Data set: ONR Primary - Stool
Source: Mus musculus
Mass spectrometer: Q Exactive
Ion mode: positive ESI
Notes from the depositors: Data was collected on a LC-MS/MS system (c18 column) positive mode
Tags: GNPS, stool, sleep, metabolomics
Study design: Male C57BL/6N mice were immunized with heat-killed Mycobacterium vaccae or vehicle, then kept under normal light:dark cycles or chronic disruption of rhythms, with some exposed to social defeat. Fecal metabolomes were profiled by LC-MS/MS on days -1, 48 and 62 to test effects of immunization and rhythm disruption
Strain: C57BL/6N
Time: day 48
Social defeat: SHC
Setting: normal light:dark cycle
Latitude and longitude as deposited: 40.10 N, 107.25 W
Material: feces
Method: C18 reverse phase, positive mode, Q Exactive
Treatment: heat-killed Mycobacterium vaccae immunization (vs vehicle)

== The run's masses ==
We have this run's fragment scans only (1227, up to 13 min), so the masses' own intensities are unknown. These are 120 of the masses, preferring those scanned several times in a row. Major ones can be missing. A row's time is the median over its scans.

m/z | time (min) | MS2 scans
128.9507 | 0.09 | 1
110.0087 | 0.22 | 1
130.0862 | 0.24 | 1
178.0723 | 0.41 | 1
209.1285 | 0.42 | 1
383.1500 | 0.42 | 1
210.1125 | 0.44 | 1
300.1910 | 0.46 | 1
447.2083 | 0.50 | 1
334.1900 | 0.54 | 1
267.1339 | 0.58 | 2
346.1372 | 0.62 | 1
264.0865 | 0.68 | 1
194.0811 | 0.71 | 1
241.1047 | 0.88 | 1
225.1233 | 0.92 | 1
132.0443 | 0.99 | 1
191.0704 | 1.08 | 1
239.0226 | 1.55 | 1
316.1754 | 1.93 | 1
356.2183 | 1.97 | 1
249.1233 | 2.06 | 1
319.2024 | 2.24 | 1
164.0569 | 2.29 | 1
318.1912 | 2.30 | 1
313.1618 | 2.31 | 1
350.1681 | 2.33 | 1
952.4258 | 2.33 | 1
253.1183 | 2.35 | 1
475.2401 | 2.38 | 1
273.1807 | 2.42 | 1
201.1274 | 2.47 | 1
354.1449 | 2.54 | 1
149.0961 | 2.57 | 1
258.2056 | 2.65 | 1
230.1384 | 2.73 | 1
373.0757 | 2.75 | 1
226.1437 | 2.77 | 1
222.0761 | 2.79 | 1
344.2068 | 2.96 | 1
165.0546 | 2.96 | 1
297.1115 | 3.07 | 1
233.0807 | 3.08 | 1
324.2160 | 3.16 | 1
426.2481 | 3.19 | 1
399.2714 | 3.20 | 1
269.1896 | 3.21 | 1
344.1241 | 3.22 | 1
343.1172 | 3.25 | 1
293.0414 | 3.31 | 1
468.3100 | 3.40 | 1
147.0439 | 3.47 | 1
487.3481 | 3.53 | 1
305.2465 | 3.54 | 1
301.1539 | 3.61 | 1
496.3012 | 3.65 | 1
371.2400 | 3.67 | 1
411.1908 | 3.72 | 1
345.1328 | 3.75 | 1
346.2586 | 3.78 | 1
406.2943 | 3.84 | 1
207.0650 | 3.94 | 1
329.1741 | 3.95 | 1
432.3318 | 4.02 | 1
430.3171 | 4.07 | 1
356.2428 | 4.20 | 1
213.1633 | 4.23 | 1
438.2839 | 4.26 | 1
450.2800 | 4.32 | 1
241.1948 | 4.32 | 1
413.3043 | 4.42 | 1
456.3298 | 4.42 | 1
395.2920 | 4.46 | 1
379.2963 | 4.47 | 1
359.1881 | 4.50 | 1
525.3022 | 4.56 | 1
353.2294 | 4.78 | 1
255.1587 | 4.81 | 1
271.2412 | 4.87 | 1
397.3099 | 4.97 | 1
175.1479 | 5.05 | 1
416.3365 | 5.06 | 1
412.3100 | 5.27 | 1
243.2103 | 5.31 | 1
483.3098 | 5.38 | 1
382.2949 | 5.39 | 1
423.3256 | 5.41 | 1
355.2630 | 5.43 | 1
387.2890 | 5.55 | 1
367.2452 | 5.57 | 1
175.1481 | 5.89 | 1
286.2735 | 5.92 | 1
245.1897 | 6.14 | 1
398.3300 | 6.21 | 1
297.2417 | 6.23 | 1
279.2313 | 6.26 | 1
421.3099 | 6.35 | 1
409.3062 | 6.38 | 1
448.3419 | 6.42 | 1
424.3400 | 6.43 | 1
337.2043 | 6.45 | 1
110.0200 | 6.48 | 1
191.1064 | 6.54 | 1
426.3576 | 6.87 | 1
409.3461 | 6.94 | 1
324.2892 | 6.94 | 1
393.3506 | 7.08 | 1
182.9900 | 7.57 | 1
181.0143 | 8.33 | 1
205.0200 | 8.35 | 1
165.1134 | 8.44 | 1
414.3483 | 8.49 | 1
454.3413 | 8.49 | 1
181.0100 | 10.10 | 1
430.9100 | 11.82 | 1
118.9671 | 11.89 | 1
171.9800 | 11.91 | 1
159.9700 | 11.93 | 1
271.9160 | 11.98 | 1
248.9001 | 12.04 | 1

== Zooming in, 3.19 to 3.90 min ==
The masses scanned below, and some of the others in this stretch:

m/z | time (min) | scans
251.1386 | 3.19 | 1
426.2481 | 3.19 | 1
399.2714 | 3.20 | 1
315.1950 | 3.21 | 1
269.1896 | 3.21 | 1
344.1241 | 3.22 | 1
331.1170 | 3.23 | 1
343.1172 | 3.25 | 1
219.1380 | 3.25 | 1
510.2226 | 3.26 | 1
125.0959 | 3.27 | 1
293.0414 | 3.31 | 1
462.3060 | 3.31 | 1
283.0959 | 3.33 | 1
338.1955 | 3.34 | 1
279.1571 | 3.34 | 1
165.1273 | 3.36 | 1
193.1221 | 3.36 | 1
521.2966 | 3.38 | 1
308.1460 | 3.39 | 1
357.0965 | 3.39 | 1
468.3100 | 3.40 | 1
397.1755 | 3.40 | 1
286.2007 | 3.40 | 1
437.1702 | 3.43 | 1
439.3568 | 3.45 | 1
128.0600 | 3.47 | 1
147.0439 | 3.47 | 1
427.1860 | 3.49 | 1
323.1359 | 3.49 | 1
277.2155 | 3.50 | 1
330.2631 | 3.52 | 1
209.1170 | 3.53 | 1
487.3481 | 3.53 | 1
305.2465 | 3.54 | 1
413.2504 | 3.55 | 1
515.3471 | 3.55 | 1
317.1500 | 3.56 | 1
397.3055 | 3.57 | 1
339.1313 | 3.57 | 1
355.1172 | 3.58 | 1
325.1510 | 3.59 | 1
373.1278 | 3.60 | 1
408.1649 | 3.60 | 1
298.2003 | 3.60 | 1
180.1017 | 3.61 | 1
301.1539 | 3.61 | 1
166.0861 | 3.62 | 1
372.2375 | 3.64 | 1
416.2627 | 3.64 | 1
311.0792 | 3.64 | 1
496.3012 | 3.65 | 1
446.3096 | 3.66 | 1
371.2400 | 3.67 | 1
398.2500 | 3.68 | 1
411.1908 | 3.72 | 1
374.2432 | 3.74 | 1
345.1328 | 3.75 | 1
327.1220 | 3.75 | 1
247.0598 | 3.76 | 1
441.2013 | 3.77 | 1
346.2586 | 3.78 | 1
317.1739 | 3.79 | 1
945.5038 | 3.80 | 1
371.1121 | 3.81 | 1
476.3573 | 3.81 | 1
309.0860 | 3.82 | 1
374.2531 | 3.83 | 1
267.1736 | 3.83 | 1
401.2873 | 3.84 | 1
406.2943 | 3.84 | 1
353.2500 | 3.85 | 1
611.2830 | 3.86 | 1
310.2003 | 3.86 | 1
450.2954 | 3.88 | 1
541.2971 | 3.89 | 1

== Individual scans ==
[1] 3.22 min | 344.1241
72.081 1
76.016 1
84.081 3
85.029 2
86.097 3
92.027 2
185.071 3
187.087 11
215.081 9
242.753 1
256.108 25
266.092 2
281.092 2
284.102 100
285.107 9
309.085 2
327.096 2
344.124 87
Neutral losses: C2H4O2 to 284.102. Ranked ion formulas (unconfirmed): C17H18N3O5+ 0.87. Top candidate: [M+H]+ of C17H17N3O5. Assuming C17H18N3O5+: peaks explained: 284.102 C15H14N3O3+, 256.108 C14H14N3O2+, 215.081 C12H11N2O2+, 187.087 C11H11N2O+. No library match.

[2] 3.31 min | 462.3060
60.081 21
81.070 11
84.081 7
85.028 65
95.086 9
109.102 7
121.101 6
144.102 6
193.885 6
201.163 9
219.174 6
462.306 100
Ion formula C23H44NO8+; adduct and structure open.
Assigned peaks:
60.081 = C3H10N+
81.070 = C6H9+
84.081 = C5H10N+
85.028 = C4H5O2+
95.086 = C7H11+
109.102 = C8H13+
121.101 = C9H13+
144.102 = C7H14NO2+
201.163 = C15H21+
219.174 = C15H23O+
462.306 = C23H44NO8+ precursor

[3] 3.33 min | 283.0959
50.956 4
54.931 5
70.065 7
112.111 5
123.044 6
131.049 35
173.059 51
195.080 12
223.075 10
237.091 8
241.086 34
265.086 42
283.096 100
Level 4: C17H15O4+.
Assigned peaks:
123.044 = C7H7O2+
131.049 = C9H7O+
173.059 = C11H9O2+
195.080 = C14H11O+
223.075 = C15H11O2+
237.091 = C16H13O2+
241.086 = C15H13O3+
265.086 = C17H13O3+
283.096 = C17H15O4+ precursor

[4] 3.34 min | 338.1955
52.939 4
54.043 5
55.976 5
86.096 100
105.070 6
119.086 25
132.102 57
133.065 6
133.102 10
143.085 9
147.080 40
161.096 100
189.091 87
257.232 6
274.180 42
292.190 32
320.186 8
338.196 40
Ion formula C18H28NO5+; adduct and structure open.
Assigned peaks:
86.096 = C5H12N+
105.070 = C8H9+
119.086 = C9H11+
132.102 = C6H14NO2+
133.065 = C9H9O+
133.102 = C10H13+
143.085 = C11H11+
147.080 = C10H11O+
161.096 = C11H13O+
189.091 = C12H13O2+
274.180 = C17H24NO2+
292.190 = C17H26NO3+
320.186 = C18H26NO4+
338.196 = C18H28NO5+ precursor

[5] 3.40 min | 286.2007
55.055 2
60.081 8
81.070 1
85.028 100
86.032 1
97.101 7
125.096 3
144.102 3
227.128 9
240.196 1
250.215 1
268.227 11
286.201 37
Ion formula C15H28NO4+; adduct and structure open.
Assigned peaks:
60.081 = C3H10N+
85.028 = C4H5O2+
97.101 = C7H13+
227.128 = C12H19O4+
286.201 = C15H28NO4+ precursor

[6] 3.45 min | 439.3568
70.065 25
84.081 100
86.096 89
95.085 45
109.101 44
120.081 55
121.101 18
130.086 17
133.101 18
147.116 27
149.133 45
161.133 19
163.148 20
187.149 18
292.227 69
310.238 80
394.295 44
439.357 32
Small ions: 163.148 C12H19+, 161.133 C12H17+, 149.133 C11H17+, 147.116 C11H15+, 133.101 C10H13+, 130.086 C6H12NO2+, 121.101 C9H13+, 120.081 C8H10N+, 109.101 C8H13+, 95.085 C7H11+, 86.096 C5H12N+, 84.081 C5H10N+, 70.065 C4H8N+. Commonly read as 120.081 (phenylalanine immonium), 86.096 (leucine or isoleucine immonium), 84.081 (lysine or pipecolate immonium), though other structures fit. No formula scored well. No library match.

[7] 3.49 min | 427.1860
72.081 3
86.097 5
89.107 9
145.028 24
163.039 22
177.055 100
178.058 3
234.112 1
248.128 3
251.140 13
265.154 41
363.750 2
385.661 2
C23H27N2O6+; most likely C23H26N2O6 as [M+H]+. No structure assigned. Class: Phenols.
Assigned peaks:
86.097 = C5H12N+
89.107 = C4H13N2+
145.028 = C9H5O2+
163.039 = C9H7O3+
177.055 = C10H9O3+
251.140 = C13H19N2O3+
265.154 = C14H21N2O3+
Possible structures for C23H26N2O6 [M+H]+ (probability):
COc1cc(C=CC(=O)NCCCCNC(=O)C=Cc2ccc(O)c(O)c2)ccc1O (in silico): 20%
something else: 80%

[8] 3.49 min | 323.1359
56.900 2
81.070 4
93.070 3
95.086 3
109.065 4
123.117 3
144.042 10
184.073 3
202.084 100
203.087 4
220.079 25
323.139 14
Ion formula probably C17H20N2NaO3+. Another ion of the same compound would help confirm this.
Assigned peaks:
81.070 = C6H9+
144.042 = C7H7NNaO+
202.084 = C10H13NNaO2+
323.139 = C17H20N2NaO3+ precursor

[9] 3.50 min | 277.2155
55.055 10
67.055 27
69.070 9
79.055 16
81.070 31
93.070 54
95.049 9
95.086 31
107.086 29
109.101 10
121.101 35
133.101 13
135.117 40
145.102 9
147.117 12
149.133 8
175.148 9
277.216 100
Lipid FA 18:3;O (C18H30O3, [M+H-H2O]+), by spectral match.
Assigned peaks:
55.055 = C4H7+
67.055 = C5H7+
69.070 = C5H9+
79.055 = C6H7+
81.070 = C6H9+
93.070 = C7H9+
95.049 = C6H7O+
95.086 = C7H11+
107.086 = C8H11+
109.101 = C8H13+
121.101 = C9H13+
133.101 = C10H13+
135.117 = C10H15+
145.102 = C11H13+
147.117 = C11H15+
149.133 = C11H17+
175.148 = C13H19+
277.216 = C18H29O2+ precursor

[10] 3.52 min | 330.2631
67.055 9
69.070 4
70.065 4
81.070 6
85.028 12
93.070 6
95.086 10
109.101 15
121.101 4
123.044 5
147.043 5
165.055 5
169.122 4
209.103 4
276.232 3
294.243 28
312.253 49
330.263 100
C18H36NO4+; most likely C18H35NO4 as [M+H]+. No structure assigned.
Assigned peaks:
67.055 = C5H7+
69.070 = C5H9+
70.065 = C4H8N+
81.070 = C6H9+
85.028 = C4H5O2+
93.070 = C7H9+
95.086 = C7H11+
109.101 = C8H13+
121.101 = C9H13+
123.044 = C7H7O2+
169.122 = C10H17O2+
276.232 = C18H30NO+
294.243 = C18H32NO2+
312.253 = C18H34NO3+
330.263 = C18H36NO4+ precursor

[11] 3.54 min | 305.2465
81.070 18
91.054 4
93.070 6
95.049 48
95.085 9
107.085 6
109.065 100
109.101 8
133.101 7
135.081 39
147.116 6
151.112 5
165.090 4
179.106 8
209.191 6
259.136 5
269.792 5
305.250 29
Ion formula probably C20H33O2+.
Assigned peaks:
81.070 = C6H9+
91.054 = C7H7+
93.070 = C7H9+
95.049 = C6H7O+
95.085 = C7H11+
107.085 = C8H11+
109.065 = C7H9O+
109.101 = C8H13+
133.101 = C10H13+
135.081 = C9H11O+
147.116 = C11H15+
151.112 = C10H15O+
165.090 = C10H13O2+
179.106 = C11H15O2+
209.191 = C14H25O+
305.250 = C20H33O2+ precursor

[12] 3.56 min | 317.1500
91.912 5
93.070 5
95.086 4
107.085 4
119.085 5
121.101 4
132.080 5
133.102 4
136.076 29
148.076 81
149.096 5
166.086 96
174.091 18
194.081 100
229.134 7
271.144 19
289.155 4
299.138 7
Ion formula C17H21N2O4+; adduct and structure open.
Assigned peaks:
93.070 = C7H9+
95.086 = C7H11+
119.085 = C9H11+
132.080 = C9H10N+
136.076 = C8H10NO+
148.076 = C9H10NO+
149.096 = C10H13O+
166.086 = C9H12NO2+
174.091 = C11H12NO+
194.081 = C10H12NO3+
229.134 = C14H17N2O+
271.144 = C16H19N2O2+
289.155 = C16H21N2O3+
299.138 = C17H19N2O3+

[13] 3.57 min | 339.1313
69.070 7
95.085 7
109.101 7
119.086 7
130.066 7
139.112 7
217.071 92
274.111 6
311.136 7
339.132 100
Ion formula C17H20N2NaO4+; adduct and structure open. Another ion of the same compound would help confirm this.
Assigned peaks:
69.070 = C5H9+
95.085 = C7H11+
109.101 = C8H13+
119.086 = C9H11+
130.066 = C9H8N+
139.112 = C9H15O+
217.071 = C10H12NNaO3+•
311.136 = C16H20N2NaO3+
339.132 = C17H20N2NaO4+ precursor

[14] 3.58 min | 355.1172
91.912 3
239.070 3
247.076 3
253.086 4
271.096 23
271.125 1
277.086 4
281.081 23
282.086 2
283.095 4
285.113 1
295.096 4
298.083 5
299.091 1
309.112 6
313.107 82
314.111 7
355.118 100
Ion formula C20H19O6+; adduct and structure open.
Assigned peaks:
253.086 = C16H13O3+
271.096 = C16H15O4+
277.086 = C18H13O3+
281.081 = C17H13O4+
283.095 = C17H15O4+
295.096 = C18H15O4+
309.112 = C19H17O4+
313.107 = C18H17O5+
355.118 = C20H19O6+ precursor

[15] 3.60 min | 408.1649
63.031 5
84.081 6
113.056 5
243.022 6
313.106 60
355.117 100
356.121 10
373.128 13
C20H26NO8+; most likely C20H22O8 as [M+NH4]+. No structure assigned.
Assigned peaks:
313.106 = C18H17O5+
355.117 = C20H19O6+
373.128 = C20H21O7+
Possible structures for C20H22O8 [M+NH4]+ (probability):
COc1cc(CCC(=O)O)cc(-c2cc(CCC(=O)O)cc(OC)c2O)c1O: 18%
something else: 82%

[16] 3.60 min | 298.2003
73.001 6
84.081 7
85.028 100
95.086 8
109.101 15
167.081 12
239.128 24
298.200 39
Ion formula C16H28NO4+; adduct and structure open.
Assigned peaks:
84.081 = C5H10N+
85.028 = C4H5O2+
95.086 = C7H11+
109.101 = C8H13+
239.128 = C13H19O4+
298.200 = C16H28NO4+ precursor

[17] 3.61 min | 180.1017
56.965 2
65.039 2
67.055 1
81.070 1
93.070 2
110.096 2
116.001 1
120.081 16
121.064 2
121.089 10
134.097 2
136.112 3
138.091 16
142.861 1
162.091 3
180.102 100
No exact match. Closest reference: Methyl nicotinate, COC(=O)c1cccnc1 ([M+H]+ 138.0550), shifted by +42.0470 (+C3H6). So [M+H]+ of C10H13NO2. The scaffold is a hypothesis.
Assigned peaks:
65.039 = C5H5+
67.055 = C5H7+
93.070 = C7H9+
110.096 = C7H12N+
120.081 = C8H10N+
121.064 = C8H9O+
121.089 = C8H11N+•
134.097 = C9H12N+
136.112 = C9H14N+
138.091 = C8H12NO+
180.102 = C10H14NO2+ precursor

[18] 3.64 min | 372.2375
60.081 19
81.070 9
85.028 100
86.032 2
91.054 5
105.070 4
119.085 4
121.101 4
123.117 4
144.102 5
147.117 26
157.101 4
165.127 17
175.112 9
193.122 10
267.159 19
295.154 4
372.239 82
Fragments are those of a acylcarnitine. Mass fits CAR 12:2;O2, C19H33NO6, as [M+H]+. The places of the oxygens and of any double bond are not determined.
Assigned peaks:
60.081 = C3H10N+
81.070 = C6H9+
85.028 = C4H5O2+
91.054 = C7H7+
105.070 = C8H9+
119.085 = C9H11+
121.101 = C9H13+
123.117 = C9H15+
144.102 = C7H14NO2+
147.117 = C11H15+
157.101 = C12H13+
165.127 = C11H17O+
175.112 = C12H15O+
193.122 = C12H17O2+
267.159 = C15H23O4+
295.154 = C16H23O5+
372.239 = C19H34NO6+ precursor

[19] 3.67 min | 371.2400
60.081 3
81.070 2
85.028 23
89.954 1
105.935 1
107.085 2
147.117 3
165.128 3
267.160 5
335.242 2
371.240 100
Small ions: 165.128 C11H17O+, 147.117 C11H15+, 107.085 C8H11+, 85.028 C4H5O2+, 81.070 C6H9+, 60.081 C3H10N+. Commonly read as 85.028 (the acylcarnitine marker), though other structures fit. No formula scored well. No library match.

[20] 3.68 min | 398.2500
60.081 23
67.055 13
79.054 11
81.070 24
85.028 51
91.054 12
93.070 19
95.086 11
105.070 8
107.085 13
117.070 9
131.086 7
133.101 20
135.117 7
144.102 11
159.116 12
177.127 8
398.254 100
Small ions: 159.116 C12H15+, 144.102 C7H14NO2+, 135.117 C10H15+, 133.101 C10H13+, 131.086 C10H11+, 117.070 C9H9+, 107.085 C8H11+, 105.070 C8H9+, 95.086 C7H11+, 93.070 C7H9+, 91.054 C7H7+, 85.028 C4H5O2+, 81.070 C6H9+, 79.054 C6H7+, 67.055 C5H7+, 60.081 C3H10N+. Commonly read as 91.054 (benzyl or tropylium), 85.028 (the acylcarnitine marker), though other structures fit. No formula scored well. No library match.

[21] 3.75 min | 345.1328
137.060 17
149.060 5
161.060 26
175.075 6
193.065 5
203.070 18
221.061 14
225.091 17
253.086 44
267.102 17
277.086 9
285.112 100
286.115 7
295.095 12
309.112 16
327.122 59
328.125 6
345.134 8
C19H21O6+; most likely C19H20O6 as [M+H]+. No structure assigned.
Assigned peaks:
137.060 = C8H9O2+
149.060 = C9H9O2+
161.060 = C10H9O2+
175.075 = C11H11O2+
193.065 = C14H9O+
203.070 = C12H11O3+
225.091 = C15H13O2+
253.086 = C16H13O3+
267.102 = C17H15O3+
277.086 = C18H13O3+
285.112 = C17H17O4+
295.095 = C18H15O4+
309.112 = C19H17O4+
327.122 = C19H19O5+
345.134 = C19H21O6+ precursor

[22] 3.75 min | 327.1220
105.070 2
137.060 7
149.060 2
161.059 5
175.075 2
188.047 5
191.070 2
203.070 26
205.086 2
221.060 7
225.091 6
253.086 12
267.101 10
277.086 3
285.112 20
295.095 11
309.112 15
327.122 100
Appears at about the same time as scan 21, and together they fit one molecule, C19H20O6, as [M+H]+ there and [M+H-H2O]+ here. That would make the ion C19H19O5+.
Assigned peaks:
105.070 = C8H9+
137.060 = C8H9O2+
149.060 = C9H9O2+
161.059 = C10H9O2+
175.075 = C11H11O2+
188.047 = C11H8O3+•
191.070 = C11H11O3+
203.070 = C12H11O3+
205.086 = C12H13O3+
221.060 = C15H9O2+
225.091 = C15H13O2+
253.086 = C16H13O3+
267.101 = C17H15O3+
277.086 = C18H13O3+
285.112 = C17H17O4+
295.095 = C18H15O4+
309.112 = C19H17O4+
327.122 = C19H19O5+ precursor

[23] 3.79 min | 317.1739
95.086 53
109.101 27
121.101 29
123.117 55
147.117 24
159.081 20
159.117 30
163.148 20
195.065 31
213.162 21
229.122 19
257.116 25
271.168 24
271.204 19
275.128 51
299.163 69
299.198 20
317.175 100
Ion formula C19H25O4+; adduct and structure open.
Assigned peaks:
95.086 = C7H11+
109.101 = C8H13+
121.101 = C9H13+
123.117 = C9H15+
147.117 = C11H15+
159.081 = C11H11O+
159.117 = C12H15+
163.148 = C12H19+
195.065 = C10H11O4+
229.122 = C15H17O2+
271.168 = C18H23O2+
275.128 = C16H19O4+
299.163 = C19H23O3+
317.175 = C19H25O4+ precursor

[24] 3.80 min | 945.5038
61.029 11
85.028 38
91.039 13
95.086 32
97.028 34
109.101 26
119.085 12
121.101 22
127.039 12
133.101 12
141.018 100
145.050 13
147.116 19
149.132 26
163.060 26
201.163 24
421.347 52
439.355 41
C47H77O19+; most likely C47H76O19 as [M+H]+. No structure assigned.
Assigned peaks:
61.029 = C2H5O2+
85.028 = C4H5O2+
91.039 = C3H7O3+
95.086 = C7H11+
97.028 = C5H5O2+
109.101 = C8H13+
119.085 = C9H11+
121.101 = C9H13+
127.039 = C6H7O3+
133.101 = C10H13+
141.018 = C6H5O4+
145.050 = C6H9O4+
147.116 = C11H15+
149.132 = C11H17+
163.060 = C6H11O5+
201.163 = C15H21+
421.347 = C30H45O+
439.355 = C30H47O2+
Possible structures for C47H76O19 [M+H]+ (probability):
Kudzusaponin SA2, CC1(C)CC2C3=CCC4C5(C)CCC(OC6OC(C(=O)O)C(O)C(O)C6OC6OC(CO)C(O)C(O)C6O)C(C)(CO)C5CCC4(C)C3(C)CCC2(C)C(OC2OCC(O)C(O)C2O)C1O: 15%
something else: 85%

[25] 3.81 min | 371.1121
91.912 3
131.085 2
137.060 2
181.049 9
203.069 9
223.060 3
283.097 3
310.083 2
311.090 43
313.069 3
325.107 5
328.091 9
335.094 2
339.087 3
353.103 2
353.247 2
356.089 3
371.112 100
Ion formula C20H19O7+; adduct and structure open.
Assigned peaks:
137.060 = C8H9O2+
181.049 = C9H9O4+
203.069 = C12H11O3+
223.060 = C11H11O5+
283.097 = C17H15O4+
311.090 = C18H15O5+
313.069 = C17H13O6+
325.107 = C19H17O5+
339.087 = C19H15O6+
371.112 = C20H19O7+ precursor

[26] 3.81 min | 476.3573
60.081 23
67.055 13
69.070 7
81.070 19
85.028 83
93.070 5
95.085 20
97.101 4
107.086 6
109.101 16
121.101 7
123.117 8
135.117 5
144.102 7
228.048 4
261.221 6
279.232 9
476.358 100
Tentatively the lipid CAR 18:0;O3 (C25H49NO7, [M+H]+).
Assigned peaks:
60.081 = C3H10N+
67.055 = C5H7+
69.070 = C5H9+
81.070 = C6H9+
85.028 = C4H5O2+
93.070 = C7H9+
95.085 = C7H11+
97.101 = C7H13+
107.086 = C8H11+
109.101 = C8H13+
121.101 = C9H13+
123.117 = C9H15+
135.117 = C10H15+
144.102 = C7H14NO2+
261.221 = C18H29O+
476.358 = C25H50NO7+ precursor

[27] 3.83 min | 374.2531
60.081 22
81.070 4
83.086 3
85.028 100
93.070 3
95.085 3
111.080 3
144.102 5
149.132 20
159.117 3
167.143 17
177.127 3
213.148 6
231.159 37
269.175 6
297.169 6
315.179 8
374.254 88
acylcarnitine; CAR 12:1;O2; C19H35NO6; [M+H]+.
Assigned peaks:
60.081 = C3H10N+
81.070 = C6H9+
85.028 = C4H5O2+
144.102 = C7H14NO2+
149.132 = C11H17+
167.143 = C11H19O+
213.148 = C12H21O3+
231.159 = C12H23O4+
269.175 = C15H25O4+
297.169 = C16H25O5+
315.179 = C16H27O6+
374.254 = C19H36NO6+ precursor

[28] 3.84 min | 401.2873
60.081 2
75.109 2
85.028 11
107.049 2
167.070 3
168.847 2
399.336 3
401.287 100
Small ions: 107.049 C7H7O+, 85.028 C4H5O2+, 60.081 C3H10N+. Commonly read as 85.028 (the acylcarnitine marker), though other structures fit. No formula scored well. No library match.

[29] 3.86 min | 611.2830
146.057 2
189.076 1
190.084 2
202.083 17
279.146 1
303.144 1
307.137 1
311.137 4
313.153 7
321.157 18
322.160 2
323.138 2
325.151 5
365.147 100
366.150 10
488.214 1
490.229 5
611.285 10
C33H40N4NaO6+; most likely C33H40N4O6 as [M+Na]+. No structure assigned.
Assigned peaks:
311.137 = C16H20N2NaO3+
313.153 = C16H22N2NaO3+
490.229 = C26H33N3NaO5+
611.285 = C33H40N4NaO6+ precursor
Possible structures for C33H40N4O6 [M+Na]+ (probability):
C=CC1=C(C)C(Cc2[nH]c(Cc3[nH]c(CC4NC(=O)C(C)=C4C=C)c(C)c3CCC(=O)O)c(CCC(=O)O)c2C)NC1=O: 46%
C=CC1=C(C)C(Cc2[nH]c(Cc3[nH]c(CC4NC(=O)C(C=C)=C4C)c(C)c3CCC(=O)O)c(CCC(=O)O)c2C)NC1=O (in silico): 4%
something else: 50%

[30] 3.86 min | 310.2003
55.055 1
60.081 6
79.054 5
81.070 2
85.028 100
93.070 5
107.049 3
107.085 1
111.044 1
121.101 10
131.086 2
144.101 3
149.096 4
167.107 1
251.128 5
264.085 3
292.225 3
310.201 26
acylcarnitine; CAR 10:3; C17H27NO4; [M+H]+.
Assigned peaks:
60.081 = C3H10N+
79.054 = C6H7+
85.028 = C4H5O2+
93.070 = C7H9+
121.101 = C9H13+
149.096 = C10H13O+
251.128 = C14H19O4+
310.201 = C17H28NO4+ precursor

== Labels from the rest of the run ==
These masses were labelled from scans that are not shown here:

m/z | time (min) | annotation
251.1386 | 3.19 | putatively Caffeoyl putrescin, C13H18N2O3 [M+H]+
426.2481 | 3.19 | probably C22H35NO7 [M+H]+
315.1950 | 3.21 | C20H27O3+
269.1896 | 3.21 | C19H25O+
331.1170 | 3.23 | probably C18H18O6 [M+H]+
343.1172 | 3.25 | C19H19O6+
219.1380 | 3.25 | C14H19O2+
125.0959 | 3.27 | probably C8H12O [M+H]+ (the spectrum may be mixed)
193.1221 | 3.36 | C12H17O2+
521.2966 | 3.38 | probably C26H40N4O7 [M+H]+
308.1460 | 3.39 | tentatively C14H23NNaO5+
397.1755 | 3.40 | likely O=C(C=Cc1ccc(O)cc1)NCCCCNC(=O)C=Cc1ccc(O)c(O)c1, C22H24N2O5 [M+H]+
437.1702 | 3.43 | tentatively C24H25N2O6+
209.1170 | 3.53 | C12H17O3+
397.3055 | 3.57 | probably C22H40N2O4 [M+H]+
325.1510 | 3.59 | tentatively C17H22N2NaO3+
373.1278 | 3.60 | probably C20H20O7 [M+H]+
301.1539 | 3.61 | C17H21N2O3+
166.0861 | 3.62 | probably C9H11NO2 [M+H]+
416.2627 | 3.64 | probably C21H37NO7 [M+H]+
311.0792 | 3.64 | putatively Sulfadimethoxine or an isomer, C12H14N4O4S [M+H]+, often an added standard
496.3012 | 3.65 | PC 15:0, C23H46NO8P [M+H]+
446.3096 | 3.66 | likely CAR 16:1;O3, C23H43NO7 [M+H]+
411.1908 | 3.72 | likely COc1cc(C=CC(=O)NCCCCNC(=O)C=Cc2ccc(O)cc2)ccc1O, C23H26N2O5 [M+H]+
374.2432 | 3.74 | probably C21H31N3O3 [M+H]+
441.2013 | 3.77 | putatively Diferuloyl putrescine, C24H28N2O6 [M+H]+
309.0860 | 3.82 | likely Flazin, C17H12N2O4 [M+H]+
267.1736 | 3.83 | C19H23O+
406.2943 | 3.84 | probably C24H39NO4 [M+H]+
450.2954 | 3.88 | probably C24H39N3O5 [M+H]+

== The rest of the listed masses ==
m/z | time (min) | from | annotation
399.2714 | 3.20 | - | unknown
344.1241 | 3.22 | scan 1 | unknown
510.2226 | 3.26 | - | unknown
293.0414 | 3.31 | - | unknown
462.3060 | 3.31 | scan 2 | C23H44NO8+
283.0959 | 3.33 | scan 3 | C17H15O4+
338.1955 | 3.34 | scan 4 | C18H28NO5+
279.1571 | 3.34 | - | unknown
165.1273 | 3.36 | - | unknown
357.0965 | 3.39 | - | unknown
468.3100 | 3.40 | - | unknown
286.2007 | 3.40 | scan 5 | C15H28NO4+
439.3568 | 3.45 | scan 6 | unknown
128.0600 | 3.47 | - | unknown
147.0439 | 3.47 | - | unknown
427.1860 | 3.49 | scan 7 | probably C23H26N2O6 [M+H]+
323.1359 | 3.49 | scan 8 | tentatively C17H20N2NaO3+
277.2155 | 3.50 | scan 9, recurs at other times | putatively FA 18:3;O, C18H30O3 [M+H-H2O]+ (perhaps background, or a peak's tail)
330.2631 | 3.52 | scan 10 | probably C18H35NO4 [M+H]+
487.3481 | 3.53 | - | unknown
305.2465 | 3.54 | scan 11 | tentatively C20H33O2+
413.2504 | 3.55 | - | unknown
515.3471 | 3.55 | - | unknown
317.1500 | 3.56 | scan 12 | C17H21N2O4+
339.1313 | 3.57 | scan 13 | probably C17H20N2NaO4+
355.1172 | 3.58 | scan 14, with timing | probably [M+H-H2O]+ of the molecule that gives 373.1278 (C20H20O7)
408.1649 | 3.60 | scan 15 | probably C20H22O8 [M+NH4]+
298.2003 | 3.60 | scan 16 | C16H28NO4+
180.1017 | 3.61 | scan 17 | probably C10H13NO2 [M+H]+
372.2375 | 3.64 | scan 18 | CAR 12:2;O2, C19H33NO6 [M+H]+
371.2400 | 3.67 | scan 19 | unknown
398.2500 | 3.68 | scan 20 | unknown
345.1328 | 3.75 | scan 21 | probably C19H20O6 [M+H]+
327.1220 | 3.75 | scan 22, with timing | probably [M+H-H2O]+ of the molecule that gives 345.1328 (C19H20O6)
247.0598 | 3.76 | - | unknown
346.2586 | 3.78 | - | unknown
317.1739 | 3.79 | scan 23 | C19H25O4+
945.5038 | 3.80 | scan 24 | probably C47H76O19 [M+H]+
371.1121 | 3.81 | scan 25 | C20H19O7+
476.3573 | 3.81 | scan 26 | tentatively CAR 18:0;O3, C25H49NO7 [M+H]+
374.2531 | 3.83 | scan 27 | CAR 12:1;O2, C19H35NO6 [M+H]+
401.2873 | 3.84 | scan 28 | unknown
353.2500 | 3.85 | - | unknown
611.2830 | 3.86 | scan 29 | probably C33H40N4O6 [M+Na]+
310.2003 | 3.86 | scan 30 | CAR 10:3, C17H27NO4 [M+H]+
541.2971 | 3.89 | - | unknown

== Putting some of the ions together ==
- At 3.60 min, 2 masses probably come from one molecule, C20H20O7: 373.1278 [M+H]+ and 355.1172 [M+H-H2O]+.
- At 3.75 min, 2 masses probably come from one molecule, C19H20O6: 345.1328 [M+H]+ and 327.1220 [M+H-H2O]+.